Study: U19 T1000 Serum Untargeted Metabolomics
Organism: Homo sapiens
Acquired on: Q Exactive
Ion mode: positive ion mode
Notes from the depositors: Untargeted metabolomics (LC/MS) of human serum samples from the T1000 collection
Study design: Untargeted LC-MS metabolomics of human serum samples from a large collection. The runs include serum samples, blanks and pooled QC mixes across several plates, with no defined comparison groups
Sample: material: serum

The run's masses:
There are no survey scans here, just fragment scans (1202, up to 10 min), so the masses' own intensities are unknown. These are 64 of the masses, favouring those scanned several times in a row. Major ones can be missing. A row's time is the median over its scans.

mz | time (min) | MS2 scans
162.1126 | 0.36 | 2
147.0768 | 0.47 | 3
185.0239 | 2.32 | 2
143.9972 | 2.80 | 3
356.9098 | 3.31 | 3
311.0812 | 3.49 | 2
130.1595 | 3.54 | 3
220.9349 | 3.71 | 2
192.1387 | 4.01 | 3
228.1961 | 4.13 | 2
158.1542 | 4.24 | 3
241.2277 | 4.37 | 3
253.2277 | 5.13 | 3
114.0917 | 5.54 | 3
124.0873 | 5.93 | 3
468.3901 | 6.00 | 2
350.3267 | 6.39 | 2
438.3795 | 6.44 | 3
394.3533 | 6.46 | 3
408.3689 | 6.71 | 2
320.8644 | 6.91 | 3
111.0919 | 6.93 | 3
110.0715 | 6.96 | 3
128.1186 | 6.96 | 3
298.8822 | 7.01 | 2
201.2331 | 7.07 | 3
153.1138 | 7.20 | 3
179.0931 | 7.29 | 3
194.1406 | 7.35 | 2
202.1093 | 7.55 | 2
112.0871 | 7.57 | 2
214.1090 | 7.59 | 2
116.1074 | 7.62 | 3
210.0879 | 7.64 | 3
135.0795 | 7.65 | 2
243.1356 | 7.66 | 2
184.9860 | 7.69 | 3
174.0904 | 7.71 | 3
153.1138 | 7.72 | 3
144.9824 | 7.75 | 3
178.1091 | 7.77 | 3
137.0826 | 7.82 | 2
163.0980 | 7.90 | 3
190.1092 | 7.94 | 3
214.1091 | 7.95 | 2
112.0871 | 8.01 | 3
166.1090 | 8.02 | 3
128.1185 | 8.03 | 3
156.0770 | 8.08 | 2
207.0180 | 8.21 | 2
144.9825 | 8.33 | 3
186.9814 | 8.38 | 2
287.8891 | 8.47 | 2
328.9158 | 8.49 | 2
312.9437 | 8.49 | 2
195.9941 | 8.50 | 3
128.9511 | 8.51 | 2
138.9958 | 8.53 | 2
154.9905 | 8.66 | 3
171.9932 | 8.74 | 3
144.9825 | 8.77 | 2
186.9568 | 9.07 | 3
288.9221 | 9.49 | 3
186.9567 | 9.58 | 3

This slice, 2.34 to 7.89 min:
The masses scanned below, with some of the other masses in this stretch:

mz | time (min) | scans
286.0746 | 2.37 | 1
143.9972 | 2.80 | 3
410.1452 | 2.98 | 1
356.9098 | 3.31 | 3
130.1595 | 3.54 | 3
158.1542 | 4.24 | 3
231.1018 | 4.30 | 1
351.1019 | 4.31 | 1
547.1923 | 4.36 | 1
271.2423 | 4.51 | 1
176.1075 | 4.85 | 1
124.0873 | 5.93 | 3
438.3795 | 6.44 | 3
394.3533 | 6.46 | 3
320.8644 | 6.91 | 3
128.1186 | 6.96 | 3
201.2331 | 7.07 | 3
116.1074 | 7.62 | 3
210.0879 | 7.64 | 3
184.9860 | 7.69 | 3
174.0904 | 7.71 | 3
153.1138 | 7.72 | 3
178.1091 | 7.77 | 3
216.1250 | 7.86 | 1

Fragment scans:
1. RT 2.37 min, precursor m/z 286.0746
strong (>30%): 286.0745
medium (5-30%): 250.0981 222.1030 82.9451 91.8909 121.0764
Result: Ion C15H13ClN3O+, likely [M+H]+ of C15H12ClN3O; structure open. Confidence 0.97.
Structure candidates for C15H12ClN3O [M+H]+, most likely first: 7-Aminoclonazepam, Nc1ccc2c(c1)C(c1ccccc1Cl)=NCC(=O)N2 0.47; other 0.53
Peak formulas, by exact mass: m/z 121.0764 C7H9N2+; m/z 222.1030 C14H12N3+ (loss of CHClO); m/z 250.0981 C15H12N3O+ (loss of HCl); m/z 286.0745 precursor

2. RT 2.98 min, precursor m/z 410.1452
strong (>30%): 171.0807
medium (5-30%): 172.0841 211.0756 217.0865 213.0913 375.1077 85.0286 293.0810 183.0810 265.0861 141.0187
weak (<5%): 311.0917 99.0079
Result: Ion C19H24NO9+, likely [M+NH4]+ of C19H20O9; structure open. Confidence 0.97.
Peak formulas, by exact mass: m/z 85.0286 C4H5O2+; m/z 99.0079 C4H3O3+; m/z 141.0187 C6H5O4+; m/z 171.0807 C12H11O+; m/z 183.0810 C13H11O+; m/z 211.0756 C14H11O2+; m/z 213.0913 C14H13O2+; m/z 217.0865 C13H13O3+; m/z 265.0861 C17H13O3+; m/z 293.0810 C18H13O4+; m/z 311.0917 C18H15O5+; m/z 375.1077 C19H19O8+ (loss of H2O + NH3)

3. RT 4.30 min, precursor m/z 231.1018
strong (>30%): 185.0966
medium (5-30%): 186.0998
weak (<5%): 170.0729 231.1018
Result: Ion C14H15O3+, likely [M+H]+ of C14H14O3; structure open. Confidence 0.99. Likely class: Naphthalenes.
Peak formulas, by exact mass: m/z 185.0966 C13H13O+ (loss of CH2O2); m/z 231.1018 precursor

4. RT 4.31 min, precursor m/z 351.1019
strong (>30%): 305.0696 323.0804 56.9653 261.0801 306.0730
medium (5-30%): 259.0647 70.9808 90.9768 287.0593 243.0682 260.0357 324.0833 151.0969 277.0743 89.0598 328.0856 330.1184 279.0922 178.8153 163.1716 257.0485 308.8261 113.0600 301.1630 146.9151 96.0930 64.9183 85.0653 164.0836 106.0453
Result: Low-mass fragments fit 151.0969 C6H15O4+, 113.0600 C6H9O2+, 89.0598 C4H9O2+, 85.0653 C5H9O+. No formula scored well. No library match.

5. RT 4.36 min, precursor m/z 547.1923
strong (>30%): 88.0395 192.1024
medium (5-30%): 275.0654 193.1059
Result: Low-mass fragments fit 88.0395 C3H6NO2+. No formula scored well. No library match.

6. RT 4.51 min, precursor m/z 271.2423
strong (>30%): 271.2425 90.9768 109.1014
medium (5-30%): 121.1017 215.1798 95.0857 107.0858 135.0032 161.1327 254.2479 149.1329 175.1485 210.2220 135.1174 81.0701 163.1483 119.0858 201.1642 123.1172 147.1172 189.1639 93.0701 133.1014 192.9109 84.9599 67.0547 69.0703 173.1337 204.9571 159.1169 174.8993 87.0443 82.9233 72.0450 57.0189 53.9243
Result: Composition C20H31+; not identified further. Confidence 1.00.
Peak formulas, by exact mass: m/z 67.0547 C5H7+; m/z 69.0703 C5H9+; m/z 81.0701 C6H9+; m/z 93.0701 C7H9+; m/z 95.0857 C7H11+; m/z 107.0858 C8H11+; m/z 109.1014 C8H13+; m/z 119.0858 C9H11+; m/z 121.1017 C9H13+; m/z 123.1172 C9H15+; m/z 133.1014 C10H13+; m/z 135.1174 C10H15+; m/z 147.1172 C11H15+; m/z 149.1329 C11H17+; m/z 159.1169 C12H15+; m/z 161.1327 C12H17+; m/z 163.1483 C12H19+; m/z 173.1337 C13H17+ (loss of C7H14); m/z 175.1485 C13H19+ (loss of C7H12); m/z 189.1639 C14H21+ (loss of C6H10); m/z 201.1642 C15H21+ (loss of C5H10); m/z 215.1798 C16H23+ (loss of C4H8); m/z 271.2425 precursor

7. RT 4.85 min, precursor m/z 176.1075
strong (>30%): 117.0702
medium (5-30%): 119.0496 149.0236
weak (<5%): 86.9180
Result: Composition C11H14NO+; not identified further. Confidence 1.00.
Peak formulas, by exact mass: m/z 117.0702 C9H9+ (loss of C2H5NO); m/z 119.0496 C8H7O+ (loss of C3H7N)

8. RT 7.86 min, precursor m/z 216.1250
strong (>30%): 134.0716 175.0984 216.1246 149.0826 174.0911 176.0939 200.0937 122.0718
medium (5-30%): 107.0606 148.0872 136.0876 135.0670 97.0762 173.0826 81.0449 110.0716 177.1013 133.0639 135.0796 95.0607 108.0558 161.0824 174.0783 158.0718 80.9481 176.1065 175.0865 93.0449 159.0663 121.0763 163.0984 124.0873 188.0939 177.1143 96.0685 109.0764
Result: Composition C11H14N5+; not identified further. Confidence 1.00.
Peak formulas, by exact mass: m/z 81.0449 C4H5N2+; m/z 93.0449 C5H5N2+; m/z 95.0607 C5H7N2+; m/z 97.0762 C5H9N2+; m/z 107.0606 C6H7N2+; m/z 108.0558 C5H6N3+; m/z 109.0764 C6H9N2+; m/z 110.0716 C5H8N3+; m/z 121.0763 C7H9N2+ (loss of C4H5N3); m/z 122.0718 C6H8N3+ (loss of C5H6N2); m/z 124.0873 C6H10N3+ (loss of C5H4N2); m/z 133.0639 C7H7N3+•; m/z 134.0716 C7H8N3+ (loss of C4H6N2); m/z 135.0670 C6H7N4+ (loss of C5H7N); m/z 135.0796 C7H9N3+•; m/z 136.0876 C7H10N3+ (loss of C4H4N2); m/z 148.0872 C8H10N3+ (loss of C3H4N2); m/z 149.0826 C7H9N4+ (loss of C4H5N); m/z 158.0718 C9H8N3+ (loss of C2H6N2); m/z 159.0663 C8H7N4+ (loss of C3H7N); m/z 161.0824 C8H9N4+ (loss of C3H5N); m/z 163.0984 C8H11N4+ (loss of C3H3N); m/z 173.0826 C9H9N4+ (loss of C2H5N); m/z 174.0783 C8H8N5+ (loss of C3H6); m/z 174.0911 C9H10N4+•; m/z 175.0865 C8H9N5+•; m/z 175.0984 C9H11N4+ (loss of C2H3N); m/z 176.0939 C8H10N5+ (loss of C3H4); m/z 176.1065 C9H12N4+•; m/z 188.0939 C9H10N5+ (loss of C2H4); m/z 200.0937 C10H10N5+ (loss of CH4); m/z 216.1246 precursor

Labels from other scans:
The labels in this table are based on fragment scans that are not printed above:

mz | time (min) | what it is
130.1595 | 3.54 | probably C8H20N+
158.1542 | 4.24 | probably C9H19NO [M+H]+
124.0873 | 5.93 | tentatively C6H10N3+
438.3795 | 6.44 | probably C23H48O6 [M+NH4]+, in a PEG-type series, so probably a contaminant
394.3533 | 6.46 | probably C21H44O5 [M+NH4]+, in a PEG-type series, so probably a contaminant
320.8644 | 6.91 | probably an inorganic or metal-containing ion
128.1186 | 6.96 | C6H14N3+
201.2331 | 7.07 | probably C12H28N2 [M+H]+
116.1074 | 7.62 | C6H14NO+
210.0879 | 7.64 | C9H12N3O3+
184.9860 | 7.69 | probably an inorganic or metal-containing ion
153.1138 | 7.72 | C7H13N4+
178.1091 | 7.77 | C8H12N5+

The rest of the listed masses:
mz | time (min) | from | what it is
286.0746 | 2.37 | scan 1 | probably C15H12ClN3O [M+H]+
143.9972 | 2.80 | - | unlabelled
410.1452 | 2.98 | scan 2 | probably C19H20O9 [M+NH4]+
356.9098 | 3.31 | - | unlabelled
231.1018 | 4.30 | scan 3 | probably C14H14O3 [M+H]+
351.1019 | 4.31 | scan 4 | unlabelled
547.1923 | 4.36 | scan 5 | unlabelled
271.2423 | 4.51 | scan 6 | C20H31+
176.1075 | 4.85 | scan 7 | C11H14NO+
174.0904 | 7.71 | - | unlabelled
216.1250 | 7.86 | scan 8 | C11H14N5+